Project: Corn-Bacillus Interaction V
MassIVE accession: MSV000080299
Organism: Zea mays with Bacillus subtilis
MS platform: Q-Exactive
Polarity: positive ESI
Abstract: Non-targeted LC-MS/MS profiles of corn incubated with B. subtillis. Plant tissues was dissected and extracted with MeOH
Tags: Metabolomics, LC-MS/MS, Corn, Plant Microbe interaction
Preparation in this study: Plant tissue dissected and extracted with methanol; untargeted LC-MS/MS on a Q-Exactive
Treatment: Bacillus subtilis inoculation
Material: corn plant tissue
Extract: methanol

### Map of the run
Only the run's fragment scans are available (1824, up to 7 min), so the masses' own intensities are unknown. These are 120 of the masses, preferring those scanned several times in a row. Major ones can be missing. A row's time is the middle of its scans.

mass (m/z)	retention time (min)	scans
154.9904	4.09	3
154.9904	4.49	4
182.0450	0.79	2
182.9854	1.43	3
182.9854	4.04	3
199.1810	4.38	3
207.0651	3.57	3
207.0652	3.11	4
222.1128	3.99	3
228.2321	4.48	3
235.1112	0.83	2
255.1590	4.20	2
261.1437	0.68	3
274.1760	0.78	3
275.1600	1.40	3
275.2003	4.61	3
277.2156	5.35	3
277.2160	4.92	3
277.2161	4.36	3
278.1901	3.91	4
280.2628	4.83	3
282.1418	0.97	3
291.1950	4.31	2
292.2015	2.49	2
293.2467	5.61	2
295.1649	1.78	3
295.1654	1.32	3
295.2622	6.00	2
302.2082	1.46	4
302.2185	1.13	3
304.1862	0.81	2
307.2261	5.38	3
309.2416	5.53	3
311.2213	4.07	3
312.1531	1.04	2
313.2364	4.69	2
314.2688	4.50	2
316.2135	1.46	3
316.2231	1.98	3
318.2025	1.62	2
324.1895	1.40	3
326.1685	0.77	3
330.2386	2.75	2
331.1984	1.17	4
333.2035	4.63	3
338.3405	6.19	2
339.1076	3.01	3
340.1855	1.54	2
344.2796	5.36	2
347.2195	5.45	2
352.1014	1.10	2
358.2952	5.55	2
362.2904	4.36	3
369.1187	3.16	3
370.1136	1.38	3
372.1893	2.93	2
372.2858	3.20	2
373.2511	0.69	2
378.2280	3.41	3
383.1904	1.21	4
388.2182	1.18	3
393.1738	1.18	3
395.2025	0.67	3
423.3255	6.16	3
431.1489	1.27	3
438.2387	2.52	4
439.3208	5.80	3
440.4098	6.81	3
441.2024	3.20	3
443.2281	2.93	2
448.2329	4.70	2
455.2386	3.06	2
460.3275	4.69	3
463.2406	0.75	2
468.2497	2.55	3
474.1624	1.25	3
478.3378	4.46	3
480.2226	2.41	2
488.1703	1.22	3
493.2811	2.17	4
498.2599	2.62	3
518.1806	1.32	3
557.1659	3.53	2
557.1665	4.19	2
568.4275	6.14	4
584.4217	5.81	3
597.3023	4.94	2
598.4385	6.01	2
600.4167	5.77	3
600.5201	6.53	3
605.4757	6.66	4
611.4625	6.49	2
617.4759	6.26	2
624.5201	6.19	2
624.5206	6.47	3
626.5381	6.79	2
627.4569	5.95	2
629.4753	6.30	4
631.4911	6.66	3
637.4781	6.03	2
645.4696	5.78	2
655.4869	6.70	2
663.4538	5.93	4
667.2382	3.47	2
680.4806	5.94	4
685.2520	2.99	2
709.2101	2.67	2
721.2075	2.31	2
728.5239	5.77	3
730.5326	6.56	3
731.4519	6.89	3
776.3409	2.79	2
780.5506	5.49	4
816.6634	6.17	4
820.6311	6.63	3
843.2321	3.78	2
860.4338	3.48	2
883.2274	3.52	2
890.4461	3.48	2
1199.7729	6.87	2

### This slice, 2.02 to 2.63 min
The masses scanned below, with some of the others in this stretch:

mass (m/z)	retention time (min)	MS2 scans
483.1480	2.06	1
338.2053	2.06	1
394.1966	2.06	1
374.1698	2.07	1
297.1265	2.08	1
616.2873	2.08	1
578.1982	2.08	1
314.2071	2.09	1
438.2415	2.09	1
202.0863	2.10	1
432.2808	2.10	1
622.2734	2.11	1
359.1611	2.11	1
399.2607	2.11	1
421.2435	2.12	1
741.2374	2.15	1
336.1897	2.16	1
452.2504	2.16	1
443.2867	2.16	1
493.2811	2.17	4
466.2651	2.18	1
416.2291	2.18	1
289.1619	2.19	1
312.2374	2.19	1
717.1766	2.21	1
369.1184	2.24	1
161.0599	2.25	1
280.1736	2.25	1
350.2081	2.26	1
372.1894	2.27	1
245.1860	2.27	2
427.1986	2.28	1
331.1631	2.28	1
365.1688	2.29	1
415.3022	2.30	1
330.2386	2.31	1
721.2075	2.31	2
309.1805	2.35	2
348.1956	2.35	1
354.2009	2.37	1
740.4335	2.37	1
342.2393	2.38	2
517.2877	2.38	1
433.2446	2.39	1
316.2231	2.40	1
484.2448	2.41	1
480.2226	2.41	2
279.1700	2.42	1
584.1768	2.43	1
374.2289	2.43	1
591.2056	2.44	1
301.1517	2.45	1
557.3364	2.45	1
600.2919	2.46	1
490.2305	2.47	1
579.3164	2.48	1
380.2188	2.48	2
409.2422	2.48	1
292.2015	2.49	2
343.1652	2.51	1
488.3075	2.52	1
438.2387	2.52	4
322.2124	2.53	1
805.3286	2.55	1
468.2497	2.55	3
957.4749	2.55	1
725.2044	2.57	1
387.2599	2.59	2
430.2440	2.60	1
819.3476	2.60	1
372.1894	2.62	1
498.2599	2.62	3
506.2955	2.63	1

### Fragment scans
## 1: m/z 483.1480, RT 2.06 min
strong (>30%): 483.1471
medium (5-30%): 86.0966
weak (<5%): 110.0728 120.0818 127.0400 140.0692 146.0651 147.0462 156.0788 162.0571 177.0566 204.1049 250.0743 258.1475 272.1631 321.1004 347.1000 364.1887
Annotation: Fragments with one fitting formula: 120.0818 C8H10N+, 86.0966 C5H12N+. Formula: undetermined. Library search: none.

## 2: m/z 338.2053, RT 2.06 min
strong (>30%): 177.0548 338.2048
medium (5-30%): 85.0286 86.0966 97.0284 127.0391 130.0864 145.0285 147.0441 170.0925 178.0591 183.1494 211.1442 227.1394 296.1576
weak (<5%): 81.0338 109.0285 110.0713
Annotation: Ion C15H29N3NaO4+, likely [M+Na]+ of C15H29N3O4; structure open. Another ion of the same compound would help confirm this.
Fragment ions:
  81.0338 C5H5O+
  85.0286 C4H5O2+
  86.0966 C5H12N+
  97.0284 C5H5O2+
  109.0285 C6H5O2+
  110.0713 C5H8N3+
  127.0391 C6H7O3+
  130.0864 C6H12NO2+
  145.0285 C9H5O2+
  147.0441 C9H7O2+
  170.0925 C7H12N3O2+
  177.0548 C10H9O3+
  183.1494 C10H19N2O+
  211.1442 C11H19N2O2+
  296.1576 C12H23N3NaO4+ loss of C3H6
  338.2048 precursor

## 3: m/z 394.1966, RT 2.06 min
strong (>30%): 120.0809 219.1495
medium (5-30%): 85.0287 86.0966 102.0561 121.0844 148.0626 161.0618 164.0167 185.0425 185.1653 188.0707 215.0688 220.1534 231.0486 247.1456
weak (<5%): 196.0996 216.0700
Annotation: [M+H]+ of C19H27N3O6; a weak lead is Val-Phe-Glu, CC(C)C(N)C(=O)NC(Cc1ccccc1)C(=O)NC(CCC(=O)O)C(=O)O or something close to it. Likely class: Polypeptides.
Fragment ions:
  85.0287 C4H5O2+
  86.0966 C5H12N+
  102.0561 C4H8NO2+
  120.0809 C8H10N+
  185.0425 C6H7N3O4+•
  185.1653 C10H21N2O+
  188.0707 C11H10NO2+
  219.1495 C13H19N2O+
  247.1456 C14H19N2O2+

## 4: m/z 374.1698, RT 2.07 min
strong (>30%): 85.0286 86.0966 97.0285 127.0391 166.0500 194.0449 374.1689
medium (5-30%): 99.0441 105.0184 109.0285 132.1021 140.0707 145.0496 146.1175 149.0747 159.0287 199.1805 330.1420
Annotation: Ion C17H25N3NaO5+, likely [M+Na]+ of C17H25N3O5; structure open. Another ion of the same compound would help confirm this.
Fragment ions:
  85.0286 C4H5O2+
  86.0966 C5H12N+
  97.0285 C5H5O2+
  99.0441 C5H7O2+
  105.0184 C3H5O4+
  109.0285 C6H5O2+
  127.0391 C6H7O3+
  132.1021 C6H14NO2+
  140.0707 C7H10NO2+
  145.0496 C6H9O4+
  146.1175 C7H16NO2+
  159.0287 C6H7O5+
  166.0500 C8H8NO3+
  194.0449 C9H8NO4+
  199.1805 C11H23N2O+
  330.1420 C15H21N3NaO4+ loss of C2H4O
  374.1689 precursor

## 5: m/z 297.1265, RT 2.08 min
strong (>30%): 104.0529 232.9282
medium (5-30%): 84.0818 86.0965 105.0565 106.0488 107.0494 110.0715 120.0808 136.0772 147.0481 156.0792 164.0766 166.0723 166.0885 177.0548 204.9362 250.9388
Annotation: [M+H]+ of C14H20N2O3S; a weak lead is H-Met-Phe-OH, CSCCC(N)C(=O)NC(Cc1ccccc1)C(=O)O or something close to it. Likely class: Carboxylic acids and derivatives.
Fragment ions:
  84.0818 C5H10N+
  86.0965 C5H12N+
  104.0529 C4H10NS+
  106.0488 C3H8NO3+
  107.0494 C7H7O+
  120.0808 C8H10N+
  147.0481 C6H11O2S+
  166.0885 C6H16NO2S+
  177.0548 C10H9O3+

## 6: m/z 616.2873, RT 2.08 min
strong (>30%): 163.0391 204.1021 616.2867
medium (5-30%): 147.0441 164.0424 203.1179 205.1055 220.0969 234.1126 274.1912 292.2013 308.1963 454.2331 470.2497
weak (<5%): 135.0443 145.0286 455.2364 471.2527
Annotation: Ion C31H42N3O10+, likely [M+H]+ of C31H41N3O10; structure open.
Fragment ions:
  145.0286 C9H5O2+
  147.0441 C9H7O2+
  163.0391 C9H7O3+
  203.1179 C12H15N2O+
  204.1021 C12H14NO2+
  220.0969 C12H14NO3+
  234.1126 C13H16NO3+
  274.1912 C16H24N3O+
  292.2013 C16H26N3O2+
  308.1963 C16H26N3O3+
  454.2331 C25H32N3O5+
  470.2497 C22H36N3O8+
  616.2867 precursor

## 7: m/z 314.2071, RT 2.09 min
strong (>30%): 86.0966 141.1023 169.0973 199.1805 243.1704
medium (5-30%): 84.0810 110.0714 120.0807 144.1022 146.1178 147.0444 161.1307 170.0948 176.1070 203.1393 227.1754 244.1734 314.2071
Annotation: Ion C15H28N3O4+, likely [M+H]+ of C15H27N3O4; structure open.
Fragment ions:
  84.0810 C5H10N+
  86.0966 C5H12N+
  110.0714 C5H8N3+
  120.0807 C8H10N+
  141.1023 C7H13N2O+
  144.1022 C7H14NO2+
  146.1178 C7H16NO2+
  147.0444 C9H7O2+
  169.0973 C8H13N2O2+
  199.1805 C11H23N2O+
  203.1393 C9H19N2O3+
  227.1754 C12H23N2O2+ loss of C3H5NO2
  243.1704 C12H23N2O3+ loss of C3H5NO
  314.2071 precursor

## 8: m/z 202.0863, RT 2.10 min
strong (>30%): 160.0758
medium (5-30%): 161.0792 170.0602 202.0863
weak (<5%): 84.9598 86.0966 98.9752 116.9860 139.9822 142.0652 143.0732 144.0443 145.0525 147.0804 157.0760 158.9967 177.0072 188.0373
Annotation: Ion formula probably C12H12NO2+.
Candidates for C12H13NO3 [M+H-H2O]+, with the chance of each:
  0.16 methyl 3-hydroxy-3-(1H-indol-3-yl)propanoate, COC(=O)CC(O)c1c[nH]c2ccccc12
  0.84 not listed
Fragment ions:
  160.0758 C10H10NO+ loss of C2H2O
  170.0602 C11H8NO+ loss of CH4O
  202.0863 precursor

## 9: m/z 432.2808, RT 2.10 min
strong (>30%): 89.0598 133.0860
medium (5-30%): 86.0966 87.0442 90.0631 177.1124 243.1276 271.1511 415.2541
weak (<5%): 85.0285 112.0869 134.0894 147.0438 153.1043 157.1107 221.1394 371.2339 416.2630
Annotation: [M+NH4]+ of C18H38O10, probably Nonaethylene glycol, OCCOCCOCCOCCOCCOCCOCCOCCOCCO. Likely class: Organooxygen compounds.
Candidates for C18H38O10 [M+NH4]+, with the chance of each:
  0.85 Nonaethylene glycol, OCCOCCOCCOCCOCCOCCOCCOCCOCCO
  0.15 not listed
Fragment ions:
  87.0442 C4H7O2+
  89.0598 C4H9O2+
  133.0860 C6H13O3+
  177.1124 C8H17O4+
  415.2541 C18H39O10+ loss of NH3

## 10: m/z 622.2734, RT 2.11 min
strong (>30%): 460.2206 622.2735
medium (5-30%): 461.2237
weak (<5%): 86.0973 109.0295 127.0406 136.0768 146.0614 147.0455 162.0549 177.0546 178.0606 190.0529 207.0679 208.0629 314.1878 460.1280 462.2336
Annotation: Ion C31H41N3NaO9+, likely [M+Na]+ of C31H41N3O9; structure open.
Candidates for C31H41N3O9 [M+Na]+, with the chance of each:
  0.09 O=C1CC(c2ccc(OC3OC(CO)C(O)C(O)C3O)cc2)NCCCCN(C(=O)C=Cc2ccc(O)cc2)CCCN1 (in silico)
  0.09 NCCCNCCCC(C(=O)C=Cc1ccc(O)cc1)N(C(=O)C=Cc1ccc(O)cc1)C1OC(CO)C(O)C(O)C1O
  0.03 O=C(C=Cc1ccc(O)cc1)NCCCCNCCCNC(=O)C=Cc1ccc(OC2OC(CO)C(O)C(O)C2O)cc1 (in silico)
  0.03 O=C(C=Cc1ccc(OC2OC(CO)C(O)C(O)C2O)cc1)NCCCCNCCCNC(=O)C=Cc1ccc(O)cc1 (in silico)
  0.76 not listed
Fragment ions:
  162.0549 C9H8NO2+
  177.0546 C10H9O3+
  460.2206 C25H31N3NaO4+
  622.2735 precursor

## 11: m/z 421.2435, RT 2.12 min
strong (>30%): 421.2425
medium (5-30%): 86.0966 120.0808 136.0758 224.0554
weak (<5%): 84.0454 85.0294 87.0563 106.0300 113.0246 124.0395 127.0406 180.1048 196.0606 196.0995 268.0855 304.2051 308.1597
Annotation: Fragments with one fitting formula: 120.0808 C8H10N+, 87.0563 C3H7N2O+, 86.0966 C5H12N+, 85.0294 C4H5O2+, 84.0454 C4H6NO+. Formula: undetermined. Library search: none.

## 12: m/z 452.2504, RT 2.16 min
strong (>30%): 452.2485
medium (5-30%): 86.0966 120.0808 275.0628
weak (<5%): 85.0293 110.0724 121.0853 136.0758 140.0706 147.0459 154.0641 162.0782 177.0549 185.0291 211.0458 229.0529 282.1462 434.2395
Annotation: Ion formula probably C20H38NO10+. This spectrum alone may not be enough to confirm it.
Fragment ions:
  85.0293 C4H5O2+
  154.0641 C11H8N+
  177.0549 C10H9O3+
  185.0291 C4H9O8+
  211.0458 C6H11O8+
  434.2395 C20H36NO9+ loss of H2O
  452.2485 precursor

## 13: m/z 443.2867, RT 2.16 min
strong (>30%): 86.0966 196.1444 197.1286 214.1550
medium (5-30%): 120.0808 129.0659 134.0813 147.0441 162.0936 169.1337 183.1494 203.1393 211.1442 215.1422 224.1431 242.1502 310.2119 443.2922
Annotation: Fragments with one fitting formula: 134.0813 C5H12NO3+, 120.0808 C8H10N+, 86.0966 C5H12N+. Candidate ion formulas, none certain: C21H39N4O6+ 0.39; C19H44N2O7P+ 0.15. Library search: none.

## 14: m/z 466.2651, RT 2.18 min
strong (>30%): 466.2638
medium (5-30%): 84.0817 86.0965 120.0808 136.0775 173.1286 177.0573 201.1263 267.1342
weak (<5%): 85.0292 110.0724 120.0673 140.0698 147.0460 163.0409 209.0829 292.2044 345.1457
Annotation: Fragments with one fitting formula: 120.0808 C8H10N+, 86.0965 C5H12N+, 85.0292 C4H5O2+, 84.0817 C5H10N+. Formula: undetermined. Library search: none.

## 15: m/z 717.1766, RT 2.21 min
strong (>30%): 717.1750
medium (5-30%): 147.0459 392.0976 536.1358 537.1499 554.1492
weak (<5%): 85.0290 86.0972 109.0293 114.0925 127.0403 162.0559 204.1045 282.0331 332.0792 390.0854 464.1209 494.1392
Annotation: Fragments with one fitting formula: 114.0925 C6H12NO+, 109.0293 C6H5O2+, 86.0972 C5H12N+, 85.0290 C4H5O2+. Formula: undetermined. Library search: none.

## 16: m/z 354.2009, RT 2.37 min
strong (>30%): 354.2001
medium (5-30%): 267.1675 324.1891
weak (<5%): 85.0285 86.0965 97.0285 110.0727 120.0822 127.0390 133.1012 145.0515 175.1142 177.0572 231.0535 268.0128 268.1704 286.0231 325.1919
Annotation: Neutral losses: CH2O to 324.1891. Fragments with one fitting formula: 133.1012 C10H13+, 86.0965 C5H12N+, 85.0285 C4H5O2+. Formula: undetermined. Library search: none.

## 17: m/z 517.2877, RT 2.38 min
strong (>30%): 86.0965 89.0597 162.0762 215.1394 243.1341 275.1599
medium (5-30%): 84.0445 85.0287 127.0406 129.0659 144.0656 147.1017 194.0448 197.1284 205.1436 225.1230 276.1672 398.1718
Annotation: Fragments with one fitting formula: 144.0656 C6H10NO3+, 89.0597 C4H9O2+, 86.0965 C5H12N+, 85.0287 C4H5O2+, 84.0445 C4H6NO+. Formula: undetermined. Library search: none.

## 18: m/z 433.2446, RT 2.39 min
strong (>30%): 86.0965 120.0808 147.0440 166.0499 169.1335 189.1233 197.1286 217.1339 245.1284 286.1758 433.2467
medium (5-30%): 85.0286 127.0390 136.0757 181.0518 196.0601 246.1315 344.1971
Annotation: Ion formula probably C22H33N4O5+.
Fragment ions:
  85.0286 C4H5O2+
  86.0965 C5H12N+
  120.0808 C8H10N+
  127.0390 C6H7O3+
  136.0757 C8H10NO+
  147.0440 C9H7O2+
  166.0499 C8H8NO3+
  169.1335 C9H17N2O+
  189.1233 C8H17N2O3+
  196.0601 C9H10NO4+
  197.1286 C10H17N2O2+
  217.1339 C13H17N2O+
  245.1284 C14H17N2O2+
  286.1758 C13H24N3O4+
  344.1971 C19H26N3O3+ loss of C3H7NO2
  433.2467 precursor

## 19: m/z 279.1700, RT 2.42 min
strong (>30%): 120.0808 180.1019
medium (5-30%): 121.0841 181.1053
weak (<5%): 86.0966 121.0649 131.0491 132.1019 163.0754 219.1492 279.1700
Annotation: Ion formula C15H23N2O3+; adduct and structure open. Likely class: Carboxylic acids and derivatives.
Fragment ions:
  120.0808 C8H10N+
  163.0754 C10H11O2+
  180.1019 C10H14NO2+ loss of C5H9NO
  279.1700 precursor

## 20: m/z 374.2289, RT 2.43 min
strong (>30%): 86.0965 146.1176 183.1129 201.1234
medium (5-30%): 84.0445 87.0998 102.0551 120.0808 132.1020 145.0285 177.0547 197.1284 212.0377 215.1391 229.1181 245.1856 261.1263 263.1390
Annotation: Ion C17H32N3O6+, likely [M+H]+ of C17H31N3O6; structure open.
Fragment ions:
  84.0445 C4H6NO+
  86.0965 C5H12N+
  102.0551 C4H8NO2+
  120.0808 C8H10N+
  132.1020 C6H14NO2+
  145.0285 C9H5O2+
  146.1176 C7H16NO2+
  177.0547 C10H9O3+
  183.1129 C9H15N2O2+
  197.1284 C10H17N2O2+
  201.1234 C9H17N2O3+
  215.1391 C10H19N2O3+
  229.1181 C10H17N2O4+
  245.1856 C12H25N2O3+
  263.1390 C14H19N2O3+

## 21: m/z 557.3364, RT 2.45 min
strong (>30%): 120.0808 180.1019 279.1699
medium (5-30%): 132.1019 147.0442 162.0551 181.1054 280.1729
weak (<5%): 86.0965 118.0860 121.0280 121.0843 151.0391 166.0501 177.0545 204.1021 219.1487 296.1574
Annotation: Ion formula C30H45N4O6+; adduct and structure open. Likely class: Carboxylic acids and derivatives.
Fragment ions:
  86.0965 C5H12N+
  120.0808 C8H10N+
  132.1019 C6H14NO2+
  147.0442 C9H7O2+
  151.0391 C8H7O3+
  162.0551 C9H8NO2+
  180.1019 C10H14NO2+
  279.1699 C15H23N2O3+

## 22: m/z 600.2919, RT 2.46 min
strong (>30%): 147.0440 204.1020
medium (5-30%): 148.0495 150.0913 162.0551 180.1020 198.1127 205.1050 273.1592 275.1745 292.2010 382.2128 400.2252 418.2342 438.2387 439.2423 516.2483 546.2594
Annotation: Ion C31H42N3O9+, likely [M+H]+ of C31H41N3O9; structure open.
Candidates for C31H41N3O9 [M+H]+, with the chance of each:
  0.14 O=C(C=Cc1ccc(O)cc1)NCCCN(CCCCNCC(=O)C(O)C(O)C(O)CO)C(=O)C=Cc1ccc(O)cc1 (in silico)
  0.86 not listed
Fragment ions:
  147.0440 C9H7O2+
  150.0913 C9H12NO+
  162.0551 C9H8NO2+
  180.1020 C10H14NO2+
  198.1127 C10H16NO3+
  204.1020 C12H14NO2+
  273.1592 C16H21N2O2+
  275.1745 C16H23N2O2+
  292.2010 C16H26N3O2+
  382.2128 C22H28N3O3+
  418.2342 C22H32N3O5+
  438.2387 C25H32N3O4+
  516.2483 C30H34N3O5+
  546.2594 C31H36N3O6+ loss of 3 H2O

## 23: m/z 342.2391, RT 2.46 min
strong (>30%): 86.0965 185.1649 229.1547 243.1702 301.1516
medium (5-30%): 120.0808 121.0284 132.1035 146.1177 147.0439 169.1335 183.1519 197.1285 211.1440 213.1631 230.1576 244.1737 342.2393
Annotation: Ion C17H32N3O4+, likely [M+H]+ of C17H31N3O4; structure open.
Fragment ions:
  86.0965 C5H12N+
  120.0808 C8H10N+
  121.0284 C7H5O2+
  146.1177 C7H16NO2+
  147.0439 C9H7O2+
  169.1335 C9H17N2O+
  185.1649 C10H21N2O+
  197.1285 C10H17N2O2+
  211.1440 C11H19N2O2+
  213.1631 C16H21+
  229.1547 C11H21N2O3+
  243.1702 C12H23N2O3+ loss of C5H9NO
  342.2393 precursor

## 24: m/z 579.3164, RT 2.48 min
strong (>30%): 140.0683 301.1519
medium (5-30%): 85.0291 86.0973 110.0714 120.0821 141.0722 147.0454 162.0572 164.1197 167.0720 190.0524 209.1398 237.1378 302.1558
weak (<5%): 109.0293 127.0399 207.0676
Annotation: Ion formula C30H44N4NaO6+; adduct and structure open. Another ion of the same compound would help confirm this.
Fragment ions:
  85.0291 C4H5O2+
  86.0973 C5H12N+
  110.0714 C5H8N3+
  127.0399 C6H7O3+
  140.0683 C5H11NNaO2+

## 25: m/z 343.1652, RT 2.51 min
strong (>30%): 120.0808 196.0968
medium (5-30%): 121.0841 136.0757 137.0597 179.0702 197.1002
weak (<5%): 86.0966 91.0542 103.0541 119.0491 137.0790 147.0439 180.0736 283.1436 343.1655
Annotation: Ion C19H23N2O4+, likely [M+H]+ of C19H22N2O4; structure open. Likely class: Carboxylic acids and derivatives.
Candidates for C19H22N2O4 [M+H]+, with the chance of each:
  0.19 COC(=O)C(Cc1ccc(O)cc1)NC(=O)C(N)Cc1ccccc1 (in silico)
  0.81 not listed
Fragment ions:
  120.0808 C8H10N+
  136.0757 C8H10NO+
  137.0597 C8H9O2+
  179.0702 C10H11O3+
  196.0968 C10H14NO3+
  343.1655 precursor

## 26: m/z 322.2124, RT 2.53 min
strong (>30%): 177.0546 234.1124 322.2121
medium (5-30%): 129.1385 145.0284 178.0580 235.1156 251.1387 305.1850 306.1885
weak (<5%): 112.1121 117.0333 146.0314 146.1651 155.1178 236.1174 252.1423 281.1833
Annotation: Ion formula C17H28N3O3+; adduct and structure open. Likely class: Phenols.
Fragment ions:
  129.1385 C7H17N2+
  145.0284 C9H5O2+
  177.0546 C10H9O3+
  234.1124 C13H16NO3+ loss of C4H12N2
  251.1387 C13H19N2O3+ loss of C4H9N
  305.1850 C17H25N2O3+ loss of NH3
  322.2121 precursor

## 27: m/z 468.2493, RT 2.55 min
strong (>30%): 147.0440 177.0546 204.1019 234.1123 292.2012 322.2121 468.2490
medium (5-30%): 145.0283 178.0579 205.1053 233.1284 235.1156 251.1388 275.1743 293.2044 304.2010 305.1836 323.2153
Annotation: Ion formula C26H34N3O5+; adduct and structure open.
Fragment ions:
  145.0283 C9H5O2+
  147.0440 C9H7O2+
  177.0546 C10H9O3+
  204.1019 C12H14NO2+
  233.1284 C13H17N2O2+
  234.1123 C13H16NO3+
  251.1388 C13H19N2O3+
  275.1743 C16H23N2O2+
  292.2012 C16H26N3O2+
  304.2010 C17H26N3O2+
  322.2121 C17H28N3O3+
  468.2490 precursor

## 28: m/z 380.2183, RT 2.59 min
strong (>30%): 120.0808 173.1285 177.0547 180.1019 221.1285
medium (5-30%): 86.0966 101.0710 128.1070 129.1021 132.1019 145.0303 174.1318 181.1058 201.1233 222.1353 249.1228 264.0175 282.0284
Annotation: Ion C19H30N3O5+, likely [M+H]+ of C19H29N3O5; structure open. Likely class: Polypeptides.
Fragment ions:
  86.0966 C5H12N+
  101.0710 C4H9N2O+
  120.0808 C8H10N+
  128.1070 C7H14NO+
  129.1021 C6H13N2O+
  132.1019 C6H14NO2+
  173.1285 C8H17N2O2+
  177.0547 C10H9O3+
  180.1019 C10H14NO2+
  201.1233 C9H17N2O3+
  221.1285 C12H17N2O2+
  249.1228 C13H17N2O3+

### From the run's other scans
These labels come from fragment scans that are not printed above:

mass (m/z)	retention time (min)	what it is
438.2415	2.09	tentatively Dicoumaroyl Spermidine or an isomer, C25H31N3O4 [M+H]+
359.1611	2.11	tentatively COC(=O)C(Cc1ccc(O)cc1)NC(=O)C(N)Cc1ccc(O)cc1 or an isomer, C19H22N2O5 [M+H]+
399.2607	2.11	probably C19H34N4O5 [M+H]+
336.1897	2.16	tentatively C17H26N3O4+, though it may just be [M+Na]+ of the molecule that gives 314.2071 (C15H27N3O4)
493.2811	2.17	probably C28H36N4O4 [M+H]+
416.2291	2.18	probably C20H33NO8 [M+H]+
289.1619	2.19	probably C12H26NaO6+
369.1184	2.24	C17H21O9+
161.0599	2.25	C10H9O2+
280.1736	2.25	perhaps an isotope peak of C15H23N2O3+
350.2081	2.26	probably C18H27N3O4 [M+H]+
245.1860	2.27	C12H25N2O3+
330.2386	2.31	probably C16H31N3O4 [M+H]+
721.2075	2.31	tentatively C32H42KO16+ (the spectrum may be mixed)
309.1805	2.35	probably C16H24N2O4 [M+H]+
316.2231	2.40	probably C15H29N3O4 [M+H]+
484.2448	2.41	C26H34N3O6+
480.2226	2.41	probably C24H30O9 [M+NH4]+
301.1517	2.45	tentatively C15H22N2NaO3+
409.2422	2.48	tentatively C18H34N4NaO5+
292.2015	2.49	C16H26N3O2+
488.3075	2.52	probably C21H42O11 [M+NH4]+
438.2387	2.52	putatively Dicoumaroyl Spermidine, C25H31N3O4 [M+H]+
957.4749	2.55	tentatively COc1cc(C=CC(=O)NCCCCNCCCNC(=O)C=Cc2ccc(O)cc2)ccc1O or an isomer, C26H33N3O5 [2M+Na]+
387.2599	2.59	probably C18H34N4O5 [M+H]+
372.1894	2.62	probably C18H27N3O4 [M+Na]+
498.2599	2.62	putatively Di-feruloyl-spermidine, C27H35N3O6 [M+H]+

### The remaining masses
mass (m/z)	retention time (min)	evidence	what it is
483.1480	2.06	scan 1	no label
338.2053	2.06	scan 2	probably C15H29N3O4 [M+Na]+
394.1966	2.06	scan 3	tentatively Val-Phe-Glu or an isomer, C19H27N3O6 [M+H]+
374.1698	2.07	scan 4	probably C17H25N3O5 [M+Na]+
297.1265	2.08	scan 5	tentatively H-Met-Phe-OH or an isomer, C14H20N2O3S [M+H]+
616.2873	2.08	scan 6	probably C31H41N3O10 [M+H]+
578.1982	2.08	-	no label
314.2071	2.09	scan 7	probably C15H27N3O4 [M+H]+
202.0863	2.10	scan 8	tentatively C12H12NO2+
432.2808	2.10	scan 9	likely Nonaethylene glycol, C18H38O10 [M+NH4]+, usually a lab contaminant
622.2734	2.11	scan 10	probably C31H41N3O9 [M+Na]+
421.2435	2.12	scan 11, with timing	probably [M+Na]+ of the molecule that gives 399.2607 (C19H34N4O5)
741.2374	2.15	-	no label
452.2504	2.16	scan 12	tentatively C20H38NO10+
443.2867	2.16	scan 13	no label
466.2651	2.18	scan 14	no label
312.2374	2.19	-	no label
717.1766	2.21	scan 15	no label
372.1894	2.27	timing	probably [M+Na]+ of the molecule that gives 350.2081 (C18H27N3O4)
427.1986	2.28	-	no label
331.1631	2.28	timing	probably [M+Na]+ of the molecule that gives 309.1805 (C16H24N2O4)
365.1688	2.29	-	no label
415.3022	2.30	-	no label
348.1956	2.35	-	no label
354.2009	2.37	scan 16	no label
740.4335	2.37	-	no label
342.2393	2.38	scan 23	probably C17H31N3O4 [M+H]+
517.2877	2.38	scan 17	no label
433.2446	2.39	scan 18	tentatively C22H33N4O5+
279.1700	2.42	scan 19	C15H23N2O3+
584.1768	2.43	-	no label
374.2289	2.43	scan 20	probably C17H31N3O6 [M+H]+
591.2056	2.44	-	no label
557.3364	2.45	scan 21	C30H45N4O6+
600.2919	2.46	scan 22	probably C31H41N3O9 [M+H]+
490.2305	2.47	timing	probably [M+Na]+ of the molecule that gives 957.4749 (C26H33N3O5)
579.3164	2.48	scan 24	probably C30H44N4NaO6+
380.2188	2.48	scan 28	probably C19H29N3O5 [M+H]+
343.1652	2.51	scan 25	probably C19H22N2O4 [M+H]+
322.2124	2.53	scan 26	C17H28N3O3+
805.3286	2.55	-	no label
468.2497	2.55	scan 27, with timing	probably [M+H]+ of the molecule that gives 957.4749 (C26H33N3O5)
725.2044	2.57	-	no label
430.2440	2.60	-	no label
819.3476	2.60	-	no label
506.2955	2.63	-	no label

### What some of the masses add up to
- At 2.11 min, 2 masses probably come from one molecule, C19H34N4O5: 399.2607 [M+H]+ and 421.2435 [M+Na]+.
- At 2.26 min, 2 masses probably come from one molecule, C18H27N3O4: 350.2081 [M+H]+ and 372.1894 [M+Na]+.
- At 2.35 min, 2 masses probably come from one molecule, C16H24N2O4: 309.1805 [M+H]+ and 331.1631 [M+Na]+.
- At 2.55 min, 3 masses probably come from one molecule, tentatively COc1cc(C=CC(=O)NCCCCNCCCNC(=O)C=Cc2ccc(O)cc2)ccc1O or an isomer (C26H33N3O5): 957.4749 [2M+Na]+, 468.2497 [M+H]+ and 490.2305 [M+Na]+.